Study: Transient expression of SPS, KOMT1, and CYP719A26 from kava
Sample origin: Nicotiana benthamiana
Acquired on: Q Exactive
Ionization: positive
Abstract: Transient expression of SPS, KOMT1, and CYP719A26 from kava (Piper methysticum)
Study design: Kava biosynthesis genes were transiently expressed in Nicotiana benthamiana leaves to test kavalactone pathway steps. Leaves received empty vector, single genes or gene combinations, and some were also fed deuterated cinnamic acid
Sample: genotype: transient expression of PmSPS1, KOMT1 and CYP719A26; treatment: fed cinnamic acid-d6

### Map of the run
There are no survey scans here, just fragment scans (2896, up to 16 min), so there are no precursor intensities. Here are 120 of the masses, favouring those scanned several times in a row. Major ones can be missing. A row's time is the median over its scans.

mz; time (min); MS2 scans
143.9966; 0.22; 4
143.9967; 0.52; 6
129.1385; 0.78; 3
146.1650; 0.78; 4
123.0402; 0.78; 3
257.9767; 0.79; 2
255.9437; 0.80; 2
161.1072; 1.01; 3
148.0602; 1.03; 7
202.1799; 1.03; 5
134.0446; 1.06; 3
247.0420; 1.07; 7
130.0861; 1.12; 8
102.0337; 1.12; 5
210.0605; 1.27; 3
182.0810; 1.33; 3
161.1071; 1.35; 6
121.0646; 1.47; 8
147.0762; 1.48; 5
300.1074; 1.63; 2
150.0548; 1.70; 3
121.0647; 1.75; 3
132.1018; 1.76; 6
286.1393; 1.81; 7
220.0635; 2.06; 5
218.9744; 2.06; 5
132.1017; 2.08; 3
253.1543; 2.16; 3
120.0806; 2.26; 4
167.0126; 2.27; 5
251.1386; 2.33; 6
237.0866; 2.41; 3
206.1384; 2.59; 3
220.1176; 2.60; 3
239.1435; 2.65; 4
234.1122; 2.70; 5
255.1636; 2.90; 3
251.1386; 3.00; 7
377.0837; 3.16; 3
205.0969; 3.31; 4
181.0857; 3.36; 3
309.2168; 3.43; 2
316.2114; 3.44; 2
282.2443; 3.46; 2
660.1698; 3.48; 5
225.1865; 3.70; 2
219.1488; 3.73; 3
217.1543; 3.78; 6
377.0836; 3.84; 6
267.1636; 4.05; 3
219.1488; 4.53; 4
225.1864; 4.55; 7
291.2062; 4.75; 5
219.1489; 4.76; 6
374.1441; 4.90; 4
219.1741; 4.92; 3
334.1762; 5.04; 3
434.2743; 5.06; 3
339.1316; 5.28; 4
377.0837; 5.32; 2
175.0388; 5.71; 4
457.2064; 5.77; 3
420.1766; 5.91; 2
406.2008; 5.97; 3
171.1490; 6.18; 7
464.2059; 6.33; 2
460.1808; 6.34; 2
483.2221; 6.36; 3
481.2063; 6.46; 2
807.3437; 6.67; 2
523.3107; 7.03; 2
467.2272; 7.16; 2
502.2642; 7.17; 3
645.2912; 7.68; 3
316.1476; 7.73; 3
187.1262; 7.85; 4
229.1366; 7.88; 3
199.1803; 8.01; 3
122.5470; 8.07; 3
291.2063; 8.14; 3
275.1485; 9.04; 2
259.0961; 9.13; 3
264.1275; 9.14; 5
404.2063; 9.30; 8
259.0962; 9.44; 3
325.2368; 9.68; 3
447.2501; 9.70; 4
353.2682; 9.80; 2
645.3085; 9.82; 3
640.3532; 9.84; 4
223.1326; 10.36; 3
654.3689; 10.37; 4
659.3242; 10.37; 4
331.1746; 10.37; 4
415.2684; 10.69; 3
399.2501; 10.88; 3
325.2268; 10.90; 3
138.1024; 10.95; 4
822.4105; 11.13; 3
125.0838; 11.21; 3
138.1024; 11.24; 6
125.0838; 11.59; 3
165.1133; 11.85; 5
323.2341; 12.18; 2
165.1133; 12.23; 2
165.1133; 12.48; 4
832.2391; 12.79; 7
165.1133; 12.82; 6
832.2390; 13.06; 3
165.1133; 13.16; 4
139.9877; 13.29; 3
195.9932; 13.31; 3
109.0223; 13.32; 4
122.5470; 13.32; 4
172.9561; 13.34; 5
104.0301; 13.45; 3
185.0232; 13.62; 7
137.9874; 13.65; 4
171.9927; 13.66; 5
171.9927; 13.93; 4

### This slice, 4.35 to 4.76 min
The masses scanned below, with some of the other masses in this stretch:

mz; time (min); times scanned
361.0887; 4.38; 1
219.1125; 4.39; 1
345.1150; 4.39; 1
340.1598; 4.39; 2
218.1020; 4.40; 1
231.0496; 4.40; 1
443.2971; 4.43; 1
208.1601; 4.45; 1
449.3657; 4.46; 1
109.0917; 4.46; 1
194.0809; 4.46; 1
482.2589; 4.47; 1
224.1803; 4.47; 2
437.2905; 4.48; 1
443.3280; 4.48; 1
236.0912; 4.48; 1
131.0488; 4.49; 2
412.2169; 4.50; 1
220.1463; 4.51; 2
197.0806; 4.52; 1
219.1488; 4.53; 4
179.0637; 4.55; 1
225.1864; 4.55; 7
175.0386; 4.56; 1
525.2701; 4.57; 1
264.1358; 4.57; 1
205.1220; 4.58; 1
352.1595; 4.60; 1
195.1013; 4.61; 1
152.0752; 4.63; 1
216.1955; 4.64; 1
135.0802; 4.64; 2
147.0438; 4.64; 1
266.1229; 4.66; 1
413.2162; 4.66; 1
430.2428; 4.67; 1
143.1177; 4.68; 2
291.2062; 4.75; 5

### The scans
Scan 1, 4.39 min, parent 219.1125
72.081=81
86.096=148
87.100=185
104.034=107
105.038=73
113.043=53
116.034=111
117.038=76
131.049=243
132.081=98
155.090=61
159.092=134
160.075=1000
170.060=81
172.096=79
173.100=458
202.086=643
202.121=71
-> C12H15N2O2+; most likely C12H14N2O2 as [M+H]+. No structure assigned.
Candidates for C12H14N2O2 [M+H]+, with the chance of each: 2-(1H-indol-3-ylmethylamino)propanoic acid, CC(NCc1c[nH]c2ccccc12)C(=O)O 0.15; something else 0.85
Assigned peaks: 72.081 C4H10N+; 131.049 C9H7O+ (C3H8N2O lost); 132.081 C9H10N+ (C3H5NO2 lost); 159.092 C10H11N2+ (C2H4O2 lost); 160.075 C10H10NO+ (C2H5NO lost); 170.060 C11H8NO+; 202.086 C12H12NO2+ (NH3 lost)

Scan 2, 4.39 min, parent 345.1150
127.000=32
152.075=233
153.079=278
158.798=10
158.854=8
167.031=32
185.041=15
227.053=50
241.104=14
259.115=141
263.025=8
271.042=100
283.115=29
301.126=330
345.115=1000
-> C13H22NaO9+; most likely C13H22O9 as [M+Na]+. No structure assigned.
Candidates for C13H22O9 [M+Na]+, with the chance of each: CCCCOC1OC(COC(=O)CC(=O)O)C(O)C(O)C1O (in silico) 0.11; CCC(C)OC1OC(COC(=O)CC(=O)O)C(O)C(O)C1O (in silico) 0.05; CC(C)COC1OC(COC(=O)CC(=O)O)C(O)C(O)C1O (in silico) 0.03; something else 0.81
Assigned peaks: 127.000 C3H4NaO4+; 167.031 C6H8NaO4+; 185.041 C6H10NaO5+; 227.053 C8H12NaO6+; 241.104 C10H18NaO5+; 259.115 C10H20NaO6+ (C3H2O3 lost); 271.042 C9H12NaO8+ (C4H10O lost); 283.115 C12H20NaO6+ (CH2O3 lost); 301.126 C12H22NaO7+ (CO2 lost); 345.115 precursor

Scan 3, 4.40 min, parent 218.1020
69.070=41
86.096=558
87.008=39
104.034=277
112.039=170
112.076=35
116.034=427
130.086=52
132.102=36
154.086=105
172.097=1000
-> C9H16NO5+; most likely C9H15NO5 as [M+H]+. No structure assigned.
Candidates for C9H15NO5 [M+H]+, with the chance of each: 2-[(2-carboxyacetyl)amino]-4-methylpentanoic acid, CC(C)CC(NC(=O)CC(=O)O)C(=O)O (in silico) 0.20; something else 0.80
Assigned peaks: 69.070 C5H9+; 86.096 C5H12N+; 104.034 C3H6NO3+; 112.039 C5H6NO2+; 116.034 C4H6NO3+; 130.086 C6H12NO2+ (C3H4O3 lost); 154.086 C8H12NO2+ (CH2O2 + H2O lost); 172.097 C8H14NO3+ (CH2O2 lost)

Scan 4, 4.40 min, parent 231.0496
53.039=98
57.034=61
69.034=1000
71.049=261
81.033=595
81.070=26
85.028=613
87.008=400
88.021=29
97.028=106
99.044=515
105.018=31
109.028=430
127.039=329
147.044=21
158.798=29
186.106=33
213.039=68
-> The ion is C9H11O7+.
Assigned peaks: 53.039 C4H5+; 57.034 C3H5O+; 69.034 C4H5O+; 71.049 C4H7O+; 81.033 C5H5O+; 85.028 C4H5O2+; 87.008 C3H3O3+; 97.028 C5H5O2+; 99.044 C5H7O2+; 109.028 C6H5O2+; 127.039 C6H7O3+; 213.039 C9H9O6+ (H2O lost)

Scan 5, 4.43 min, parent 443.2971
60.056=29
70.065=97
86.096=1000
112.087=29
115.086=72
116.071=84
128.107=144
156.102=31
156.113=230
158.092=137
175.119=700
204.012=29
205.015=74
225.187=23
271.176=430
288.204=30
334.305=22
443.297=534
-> C20H39N6O5+; most likely C20H38N6O5 as [M+H]+. No structure assigned.
Assigned peaks: 70.065 C4H8N+; 86.096 C5H12N+; 115.086 C5H11N2O+; 116.071 C5H10NO2+; 128.107 C7H14NO+; 156.113 C7H14N3O+; 158.092 C6H12N3O2+; 175.119 C6H15N4O2+; 271.176 C12H23N4O3+; 443.297 precursor

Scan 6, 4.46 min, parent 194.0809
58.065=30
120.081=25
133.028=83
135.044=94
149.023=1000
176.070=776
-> C10H12NO3+; most likely C10H11NO3 as [M+H]+. No structure assigned.
Candidates for C10H11NO3 [M+H]+, with the chance of each: 2-(dimethylcarbamoyl)benzoic acid, CN(C)C(=O)c1ccccc1C(=O)O 0.10; 2-(ethylcarbamoyl)benzoic acid, CCNC(=O)c1ccccc1C(=O)O (in silico) 0.07; something else 0.83
Assigned peaks: 133.028 C8H5O2+ (C2H7NO lost); 135.044 C8H7O2+ (C2H5NO lost); 149.023 C8H5O3+ (C2H7N lost); 176.070 C10H10NO2+ (H2O lost)

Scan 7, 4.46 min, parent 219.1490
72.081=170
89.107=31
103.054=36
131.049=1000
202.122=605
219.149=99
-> The ion is C13H19N2O+.
Assigned peaks: 72.081 C4H10N+; 131.049 C9H7O+ (C4H12N2 lost); 202.122 C13H16NO+ (NH3 lost); 219.149 precursor

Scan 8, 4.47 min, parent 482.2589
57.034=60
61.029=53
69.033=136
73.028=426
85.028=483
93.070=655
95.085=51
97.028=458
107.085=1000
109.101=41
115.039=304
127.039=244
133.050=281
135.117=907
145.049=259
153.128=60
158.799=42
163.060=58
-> C21H40NO11+; most likely C21H36O11 as [M+NH4]+. No structure assigned.
Assigned peaks: 57.034 C3H5O+; 61.029 C2H5O2+; 69.033 C4H5O+; 73.028 C3H5O2+; 85.028 C4H5O2+; 93.070 C7H9+; 95.085 C7H11+; 97.028 C5H5O2+; 107.085 C8H11+; 109.101 C8H13+; 115.039 C5H7O3+; 127.039 C6H7O3+; 133.050 C5H9O4+; 135.117 C10H15+; 145.049 C6H9O4+; 153.128 C10H17O+; 163.060 C6H11O5+

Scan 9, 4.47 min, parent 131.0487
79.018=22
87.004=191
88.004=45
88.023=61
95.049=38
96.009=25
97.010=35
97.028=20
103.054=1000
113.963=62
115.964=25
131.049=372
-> The ion is C9H7O+. May be an in-source fragment.
Assigned peaks: 103.054 C8H7+ (CO lost); 131.049 precursor

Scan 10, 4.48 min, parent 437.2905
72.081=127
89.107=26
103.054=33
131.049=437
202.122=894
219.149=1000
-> The ion is C26H37N4O2+.
Assigned peaks: 72.081 C4H10N+; 131.049 C9H7O+; 202.122 C13H16NO+; 219.149 C13H19N2O+

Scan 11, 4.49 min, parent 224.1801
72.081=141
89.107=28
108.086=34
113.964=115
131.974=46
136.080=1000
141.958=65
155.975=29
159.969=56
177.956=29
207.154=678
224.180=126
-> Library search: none. Formula: undetermined. Neutral losses: NH3 to 207.154.

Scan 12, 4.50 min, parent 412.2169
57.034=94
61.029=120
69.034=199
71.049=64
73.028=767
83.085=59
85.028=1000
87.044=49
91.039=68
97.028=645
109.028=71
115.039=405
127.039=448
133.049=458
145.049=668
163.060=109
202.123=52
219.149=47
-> 3-Hexenylvicianoside, CCC=CCCOC1OC(COC2OCC(O)C(O)C2O)C(O)C(O)C1O or a close isomer (C17H30O10, [M+NH4]+).
Candidates for C17H30O10 [M+NH4]+, with the chance of each: 3-Hexenylvicianoside, CCC=CCCOC1OC(COC2OCC(O)C(O)C2O)C(O)C(O)C1O 0.21; something else 0.79
Assigned peaks: 57.034 C3H5O+; 61.029 C2H5O2+; 69.034 C4H5O+; 71.049 C4H7O+; 73.028 C3H5O2+; 83.085 C6H11+; 85.028 C4H5O2+; 87.044 C4H7O2+; 91.039 C3H7O3+; 97.028 C5H5O2+; 109.028 C6H5O2+; 115.039 C5H7O3+; 127.039 C6H7O3+; 133.049 C5H9O4+; 145.049 C6H9O4+; 163.060 C6H11O5+; 202.123 C13H16NO+

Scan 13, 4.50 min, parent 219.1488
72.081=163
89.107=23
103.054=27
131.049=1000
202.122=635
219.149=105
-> The ion is C13H19N2O+. Class: Cinnamic acids and derivatives.
Assigned peaks: 72.081 C4H10N+; 131.049 C9H7O+ (C4H12N2 lost); 202.122 C13H16NO+ (NH3 lost); 219.149 precursor

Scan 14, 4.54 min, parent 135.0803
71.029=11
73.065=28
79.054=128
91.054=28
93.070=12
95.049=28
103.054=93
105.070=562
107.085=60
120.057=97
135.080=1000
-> The ion is C9H11O+. May be an in-source fragment.
Assigned peaks: 79.054 C6H7+ (C3H4O lost); 91.054 C7H7+ (C2H4O lost); 95.049 C6H7O+ (C3H4 lost); 103.054 C8H7+ (CH4O lost); 105.070 C8H9+ (CH2O lost); 107.085 C8H11+ (CO lost); 120.057 C8H8O+•; 135.080 precursor

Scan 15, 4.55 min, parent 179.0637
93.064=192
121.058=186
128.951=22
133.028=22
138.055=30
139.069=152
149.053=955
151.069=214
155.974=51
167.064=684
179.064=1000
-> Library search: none. Formula: undetermined. Neutral losses: CO to 151.069, CH2O to 149.053, C3H2O3 to 93.064.

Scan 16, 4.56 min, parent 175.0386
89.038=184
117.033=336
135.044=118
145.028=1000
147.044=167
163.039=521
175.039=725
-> The ion is C10H7O3+.
Assigned peaks: 89.038 C7H5+ (C3H2O3 lost); 117.033 C8H5O+ (C2H2O2 lost); 145.028 C9H5O2+ (CH2O lost); 147.044 C9H7O2+ (CO lost); 175.039 precursor

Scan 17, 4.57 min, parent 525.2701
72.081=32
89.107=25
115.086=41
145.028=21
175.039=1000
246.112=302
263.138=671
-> The ion is C28H37N4O6+.
Assigned peaks: 115.086 C5H11N2O+; 175.039 C10H7O3+; 246.112 C14H16NO3+; 263.138 C14H19N2O3+

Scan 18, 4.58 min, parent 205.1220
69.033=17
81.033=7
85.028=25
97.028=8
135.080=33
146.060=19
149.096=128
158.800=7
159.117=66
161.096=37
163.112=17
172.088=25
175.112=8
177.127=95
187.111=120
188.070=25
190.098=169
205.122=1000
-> The ion is C13H17O2+.
Assigned peaks: 69.033 C4H5O+; 81.033 C5H5O+; 85.028 C4H5O2+; 97.028 C5H5O2+; 135.080 C9H11O+ (C4H6O lost); 149.096 C10H13O+ (C3H4O lost); 159.117 C12H15+ (CH2O2 lost); 161.096 C11H13O+ (C2H4O lost); 163.112 C11H15O+ (C2H2O lost); 172.088 C12H12O+•; 175.112 C12H15O+ (CH2O lost); 177.127 C12H17O+ (CO lost); 187.111 C13H15O+ (H2O lost); 190.098 C12H14O2+•; 205.122 precursor

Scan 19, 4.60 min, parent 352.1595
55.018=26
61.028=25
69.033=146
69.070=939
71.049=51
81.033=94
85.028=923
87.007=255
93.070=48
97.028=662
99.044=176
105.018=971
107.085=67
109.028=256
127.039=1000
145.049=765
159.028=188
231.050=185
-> C14H26NO9+; most likely C14H22O9 as [M+NH4]+. No structure assigned.
Candidates for C14H22O9 [M+NH4]+, with the chance of each: CC(C)=CCOC1OC(COC(=O)CC(=O)O)C(O)C(O)C1O (in silico) 0.10; C=CC(C)(C)OC1OC(COC(=O)CC(=O)O)C(O)C(O)C1O (in silico) 0.04; something else 0.86
Assigned peaks: 69.033 C4H5O+; 69.070 C5H9+; 71.049 C4H7O+; 81.033 C5H5O+; 85.028 C4H5O2+; 87.007 C3H3O3+; 93.070 C7H9+; 97.028 C5H5O2+; 99.044 C5H7O2+; 105.018 C3H5O4+; 107.085 C8H11+; 109.028 C6H5O2+; 127.039 C6H7O3+; 145.049 C6H9O4+; 159.028 C6H7O5+

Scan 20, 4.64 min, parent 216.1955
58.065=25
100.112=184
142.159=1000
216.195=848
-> C12H26NO2+; most likely C12H25NO2 as [M+H]+. No structure assigned. Class: Carboxylic acids and derivatives.
Candidates for C12H25NO2 [M+H]+, with the chance of each: 3-(dibutylamino)-2-methylpropanoic acid, CCCCN(CCCC)CC(C)C(=O)O 0.10; methyl 3-(dibutylamino)propanoate, CCCCN(CCCC)CCC(=O)OC 0.05; something else 0.85
Assigned peaks: 100.112 C6H14N+; 142.159 C9H20N+ (C3H6O2 lost); 216.195 precursor

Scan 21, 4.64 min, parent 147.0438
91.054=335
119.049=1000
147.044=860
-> The ion is C9H7O2+.
Assigned peaks: 91.054 C7H7+ (C2O2 lost); 119.049 C8H7O+ (CO lost); 147.044 precursor

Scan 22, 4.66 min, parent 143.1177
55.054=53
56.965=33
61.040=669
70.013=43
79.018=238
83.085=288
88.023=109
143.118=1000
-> C7H15N2O+; most likely C7H14N2O as [M+H]+. No structure assigned.
Candidates for C7H14N2O [M+H]+, with the chance of each: cyclohexylurea, NC(=O)NC1CCCCC1 0.35; N-cyclohexyl-N-methylnitrous amide, CN(N=O)C1CCCCC1 0.04; something else 0.61
Assigned peaks: 55.054 C4H7+ (C3H8N2O lost); 83.085 C6H11+ (CH4N2O lost); 143.118 precursor

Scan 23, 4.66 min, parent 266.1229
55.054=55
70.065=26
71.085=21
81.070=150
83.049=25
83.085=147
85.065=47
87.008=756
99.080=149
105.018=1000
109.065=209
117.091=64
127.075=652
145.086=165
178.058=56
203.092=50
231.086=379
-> C10H20NO7+; most likely C10H16O7 as [M+NH4]+. No structure assigned.
Assigned peaks: 55.054 C4H7+; 81.070 C6H9+; 83.085 C6H11+; 85.065 C5H9O+; 87.008 C3H3O3+; 99.080 C6H11O+; 105.018 C3H5O4+; 109.065 C7H9O+; 117.091 C6H13O2+; 127.075 C7H11O2+; 145.086 C7H13O3+; 203.092 C9H15O5+ (CH5NO2 lost); 231.086 C10H15O6+ (H2O + NH3 lost)

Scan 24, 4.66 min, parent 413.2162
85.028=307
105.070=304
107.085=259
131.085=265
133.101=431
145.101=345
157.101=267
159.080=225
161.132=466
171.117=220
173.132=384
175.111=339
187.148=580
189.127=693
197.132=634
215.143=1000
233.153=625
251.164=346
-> The ion is C21H33O8+. Class: Prenol lipids.
Assigned peaks: 85.028 C4H5O2+; 105.070 C8H9+; 107.085 C8H11+; 131.085 C10H11+; 133.101 C10H13+; 145.101 C11H13+; 157.101 C12H13+; 159.080 C11H11O+; 161.132 C12H17+; 171.117 C13H15+; 173.132 C13H17+; 175.111 C12H15O+; 187.148 C14H19+; 189.127 C13H17O+; 197.132 C15H17+; 215.143 C15H19O+; 233.153 C15H21O2+; 251.164 C15H23O3+

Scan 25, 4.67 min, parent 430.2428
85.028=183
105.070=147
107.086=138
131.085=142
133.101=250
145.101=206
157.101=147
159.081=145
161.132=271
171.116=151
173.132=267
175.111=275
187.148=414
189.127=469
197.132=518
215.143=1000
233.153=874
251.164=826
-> C21H36NO8+; most likely C21H32O8 as [M+NH4]+. No structure assigned.
Assigned peaks: 85.028 C4H5O2+; 105.070 C8H9+; 107.086 C8H11+; 131.085 C10H11+; 133.101 C10H13+; 145.101 C11H13+; 157.101 C12H13+; 159.081 C11H11O+; 161.132 C12H17+; 171.116 C13H15+; 173.132 C13H17+; 175.111 C12H15O+; 187.148 C14H19+; 189.127 C13H17O+; 197.132 C15H17+; 215.143 C15H19O+; 233.153 C15H21O2+; 251.164 C15H23O3+

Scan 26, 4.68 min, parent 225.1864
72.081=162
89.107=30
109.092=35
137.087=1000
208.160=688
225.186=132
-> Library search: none. Formula: undetermined. Neutral losses: NH3 to 208.160.

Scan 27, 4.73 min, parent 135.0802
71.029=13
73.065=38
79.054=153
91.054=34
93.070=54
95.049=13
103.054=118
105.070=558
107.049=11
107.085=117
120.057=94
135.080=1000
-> The ion is C9H11O+. May be an in-source fragment.
Assigned peaks: 79.054 C6H7+ (C3H4O lost); 91.054 C7H7+ (C2H4O lost); 93.070 C7H9+ (C2H2O lost); 103.054 C8H7+ (CH4O lost); 105.070 C8H9+ (CH2O lost); 107.085 C8H11+ (CO lost); 120.057 C8H8O+•; 135.080 precursor

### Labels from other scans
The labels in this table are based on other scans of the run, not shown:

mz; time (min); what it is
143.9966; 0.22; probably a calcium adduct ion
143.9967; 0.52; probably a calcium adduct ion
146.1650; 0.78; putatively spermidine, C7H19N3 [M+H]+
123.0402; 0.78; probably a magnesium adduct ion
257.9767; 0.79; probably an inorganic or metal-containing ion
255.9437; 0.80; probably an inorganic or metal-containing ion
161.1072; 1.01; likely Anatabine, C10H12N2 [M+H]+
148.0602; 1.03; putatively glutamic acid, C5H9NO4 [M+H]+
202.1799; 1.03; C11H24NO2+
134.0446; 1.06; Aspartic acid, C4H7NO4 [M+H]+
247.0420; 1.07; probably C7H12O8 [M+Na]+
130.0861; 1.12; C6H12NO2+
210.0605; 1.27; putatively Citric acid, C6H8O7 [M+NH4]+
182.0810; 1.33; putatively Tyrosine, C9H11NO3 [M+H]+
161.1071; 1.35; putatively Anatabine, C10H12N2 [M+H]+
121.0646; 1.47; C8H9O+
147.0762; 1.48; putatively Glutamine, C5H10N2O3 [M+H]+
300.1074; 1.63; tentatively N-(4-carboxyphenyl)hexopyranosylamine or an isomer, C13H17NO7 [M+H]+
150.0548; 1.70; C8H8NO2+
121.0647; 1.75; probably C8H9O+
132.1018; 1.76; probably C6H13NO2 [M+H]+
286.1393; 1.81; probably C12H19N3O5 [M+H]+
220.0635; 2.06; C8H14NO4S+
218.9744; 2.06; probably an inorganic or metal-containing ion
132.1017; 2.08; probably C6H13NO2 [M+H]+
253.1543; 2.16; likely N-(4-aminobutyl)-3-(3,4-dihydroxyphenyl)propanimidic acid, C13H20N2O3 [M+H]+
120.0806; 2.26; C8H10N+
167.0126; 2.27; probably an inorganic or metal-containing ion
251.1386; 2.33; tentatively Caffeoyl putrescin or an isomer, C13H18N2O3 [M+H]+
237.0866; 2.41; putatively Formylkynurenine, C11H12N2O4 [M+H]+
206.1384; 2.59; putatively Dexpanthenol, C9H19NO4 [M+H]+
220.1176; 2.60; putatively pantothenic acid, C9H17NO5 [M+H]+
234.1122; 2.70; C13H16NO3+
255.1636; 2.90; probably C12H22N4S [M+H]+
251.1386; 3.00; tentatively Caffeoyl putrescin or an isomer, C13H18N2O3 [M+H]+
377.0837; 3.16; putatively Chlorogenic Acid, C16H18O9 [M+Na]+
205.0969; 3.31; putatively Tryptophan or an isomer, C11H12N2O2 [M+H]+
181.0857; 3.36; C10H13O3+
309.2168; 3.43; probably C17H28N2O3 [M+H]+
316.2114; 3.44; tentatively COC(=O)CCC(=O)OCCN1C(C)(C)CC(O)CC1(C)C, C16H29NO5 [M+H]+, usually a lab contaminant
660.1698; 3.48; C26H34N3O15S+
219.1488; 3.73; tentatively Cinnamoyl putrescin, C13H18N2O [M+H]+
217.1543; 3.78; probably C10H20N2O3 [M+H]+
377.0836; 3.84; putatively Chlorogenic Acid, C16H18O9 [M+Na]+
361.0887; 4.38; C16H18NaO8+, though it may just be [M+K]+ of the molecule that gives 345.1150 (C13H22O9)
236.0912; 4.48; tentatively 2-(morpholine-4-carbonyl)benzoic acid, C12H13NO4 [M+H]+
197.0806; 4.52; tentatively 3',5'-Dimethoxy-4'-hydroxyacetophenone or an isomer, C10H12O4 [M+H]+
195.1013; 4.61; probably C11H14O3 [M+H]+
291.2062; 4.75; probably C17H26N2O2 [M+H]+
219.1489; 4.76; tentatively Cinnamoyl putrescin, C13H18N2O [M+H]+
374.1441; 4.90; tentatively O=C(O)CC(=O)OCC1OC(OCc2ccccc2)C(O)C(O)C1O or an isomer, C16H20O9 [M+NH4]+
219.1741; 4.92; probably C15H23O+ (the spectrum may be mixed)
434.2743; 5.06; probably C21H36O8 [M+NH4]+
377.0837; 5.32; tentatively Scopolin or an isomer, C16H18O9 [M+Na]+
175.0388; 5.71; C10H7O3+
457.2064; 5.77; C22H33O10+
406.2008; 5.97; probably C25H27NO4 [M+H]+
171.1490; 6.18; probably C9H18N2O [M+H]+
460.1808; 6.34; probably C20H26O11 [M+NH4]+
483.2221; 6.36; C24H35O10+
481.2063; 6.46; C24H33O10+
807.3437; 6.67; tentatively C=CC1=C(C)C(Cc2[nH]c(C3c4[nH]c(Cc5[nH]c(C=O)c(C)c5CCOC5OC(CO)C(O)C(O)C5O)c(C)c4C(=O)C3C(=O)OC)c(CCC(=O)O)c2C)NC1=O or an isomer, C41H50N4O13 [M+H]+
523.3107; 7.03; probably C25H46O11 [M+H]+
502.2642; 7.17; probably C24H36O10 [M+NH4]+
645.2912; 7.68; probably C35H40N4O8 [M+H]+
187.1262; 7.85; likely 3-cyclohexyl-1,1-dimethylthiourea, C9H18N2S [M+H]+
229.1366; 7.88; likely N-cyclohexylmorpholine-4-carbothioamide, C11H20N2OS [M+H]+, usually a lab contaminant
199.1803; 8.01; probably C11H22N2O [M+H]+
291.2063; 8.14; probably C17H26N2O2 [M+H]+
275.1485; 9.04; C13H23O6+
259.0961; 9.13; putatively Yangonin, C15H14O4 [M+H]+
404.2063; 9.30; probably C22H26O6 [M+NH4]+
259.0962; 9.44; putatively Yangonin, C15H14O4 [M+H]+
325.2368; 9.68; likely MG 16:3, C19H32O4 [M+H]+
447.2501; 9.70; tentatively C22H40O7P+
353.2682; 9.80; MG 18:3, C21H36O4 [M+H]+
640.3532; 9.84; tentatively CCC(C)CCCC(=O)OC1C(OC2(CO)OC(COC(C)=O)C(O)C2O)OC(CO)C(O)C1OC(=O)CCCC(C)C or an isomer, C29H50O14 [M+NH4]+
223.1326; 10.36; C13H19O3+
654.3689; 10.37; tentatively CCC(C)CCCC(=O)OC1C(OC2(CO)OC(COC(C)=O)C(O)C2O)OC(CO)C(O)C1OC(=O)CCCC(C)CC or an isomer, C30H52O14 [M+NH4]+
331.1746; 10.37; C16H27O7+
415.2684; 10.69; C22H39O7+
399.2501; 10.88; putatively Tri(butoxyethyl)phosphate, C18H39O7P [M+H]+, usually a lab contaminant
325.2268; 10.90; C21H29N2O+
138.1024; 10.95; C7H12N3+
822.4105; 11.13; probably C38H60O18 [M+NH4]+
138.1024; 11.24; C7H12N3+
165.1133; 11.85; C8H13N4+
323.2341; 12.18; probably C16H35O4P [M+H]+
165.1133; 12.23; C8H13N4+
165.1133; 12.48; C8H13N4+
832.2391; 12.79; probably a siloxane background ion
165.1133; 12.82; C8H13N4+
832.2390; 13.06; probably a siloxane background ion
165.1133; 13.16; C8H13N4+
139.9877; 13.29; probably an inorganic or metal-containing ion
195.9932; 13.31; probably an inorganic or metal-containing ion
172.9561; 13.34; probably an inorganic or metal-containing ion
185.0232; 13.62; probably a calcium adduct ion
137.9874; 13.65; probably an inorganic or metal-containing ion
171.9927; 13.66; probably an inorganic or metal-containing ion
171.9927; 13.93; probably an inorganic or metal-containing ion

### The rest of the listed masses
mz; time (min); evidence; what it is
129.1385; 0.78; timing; probably [M+H-NH3]+ of the molecule that gives 146.1650 (putatively spermidine)
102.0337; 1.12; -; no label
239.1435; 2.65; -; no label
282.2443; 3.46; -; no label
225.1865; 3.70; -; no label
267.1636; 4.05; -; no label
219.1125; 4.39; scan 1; probably C12H14N2O2 [M+H]+
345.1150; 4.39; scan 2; probably C13H22O9 [M+Na]+
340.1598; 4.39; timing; probably [M+NH4]+ of the molecule that gives 345.1150 (C13H22O9)
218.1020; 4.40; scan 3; probably C9H15NO5 [M+H]+
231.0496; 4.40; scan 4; C9H11O7+
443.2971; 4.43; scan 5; probably C20H38N6O5 [M+H]+
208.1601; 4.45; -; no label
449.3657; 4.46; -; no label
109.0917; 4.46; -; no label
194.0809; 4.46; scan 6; probably C10H11NO3 [M+H]+
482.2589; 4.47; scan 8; probably C21H36O11 [M+NH4]+
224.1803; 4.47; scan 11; no label
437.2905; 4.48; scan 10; C26H37N4O2+
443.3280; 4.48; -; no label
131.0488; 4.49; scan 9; C9H7O+
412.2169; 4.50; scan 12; 3-Hexenylvicianoside or an isomer, C17H30O10 [M+NH4]+
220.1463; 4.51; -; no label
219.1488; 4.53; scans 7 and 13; C13H19N2O+
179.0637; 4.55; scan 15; no label
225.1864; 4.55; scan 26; no label
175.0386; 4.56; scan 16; C10H7O3+
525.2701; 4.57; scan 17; C28H37N4O6+
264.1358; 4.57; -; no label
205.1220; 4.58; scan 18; C13H17O2+
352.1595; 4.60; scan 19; probably C14H22O9 [M+NH4]+
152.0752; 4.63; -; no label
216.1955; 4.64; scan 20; probably C12H25NO2 [M+H]+
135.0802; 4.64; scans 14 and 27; C9H11O+
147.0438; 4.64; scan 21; C9H7O2+
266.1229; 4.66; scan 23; probably C10H16O7 [M+NH4]+
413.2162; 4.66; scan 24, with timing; probably [M+H]+ of the molecule that gives 430.2428 (C21H32O8)
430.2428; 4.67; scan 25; probably C21H32O8 [M+NH4]+
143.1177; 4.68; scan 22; probably C7H14N2O [M+H]+
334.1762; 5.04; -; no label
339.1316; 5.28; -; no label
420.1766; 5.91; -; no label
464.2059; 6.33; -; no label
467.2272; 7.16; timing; probably [M+H-H2O]+ of the molecule that gives 502.2642 (C24H36O10)
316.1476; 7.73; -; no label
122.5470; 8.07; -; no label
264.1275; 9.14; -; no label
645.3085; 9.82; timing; probably [M+Na]+ of the molecule that gives 640.3532 (C29H50O14)
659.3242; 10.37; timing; probably [M+Na]+ of the molecule that gives 654.3689 (C30H52O14)
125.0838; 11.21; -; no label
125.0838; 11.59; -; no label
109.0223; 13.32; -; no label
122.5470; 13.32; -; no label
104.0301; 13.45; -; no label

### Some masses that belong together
- At 0.78 min, 2 masses probably come from one molecule, putatively spermidine (C7H19N3): 146.1650 [M+H]+ and 129.1385 [M+H-NH3]+.
- At 4.39 min, 2 masses probably come from one molecule, C13H22O9: 345.1150 [M+Na]+ and 340.1598 [M+NH4]+.
- At 4.67 min, 2 masses probably come from one molecule, C21H32O8: 430.2428 [M+NH4]+ and 413.2162 [M+H]+.
- At 7.17 min, 2 masses probably come from one molecule, C24H36O10: 502.2642 [M+NH4]+ and 467.2272 [M+H-H2O]+.
- At 9.84 min, 2 masses probably come from one molecule, tentatively CCC(C)CCCC(=O)OC1C(OC2(CO)OC(COC(C)=O)C(O)C2O)OC(CO)C(O)C1OC(=O)CCCC(C)C or an isomer (C29H50O14): 640.3532 [M+NH4]+ and 645.3085 [M+Na]+.
- At 10.37 min, 2 masses probably come from one molecule, tentatively CCC(C)CCCC(=O)OC1C(OC2(CO)OC(COC(C)=O)C(O)C2O)OC(CO)C(O)C1OC(=O)CCCC(C)CC or an isomer (C30H52O14): 654.3689 [M+NH4]+ and 659.3242 [M+Na]+.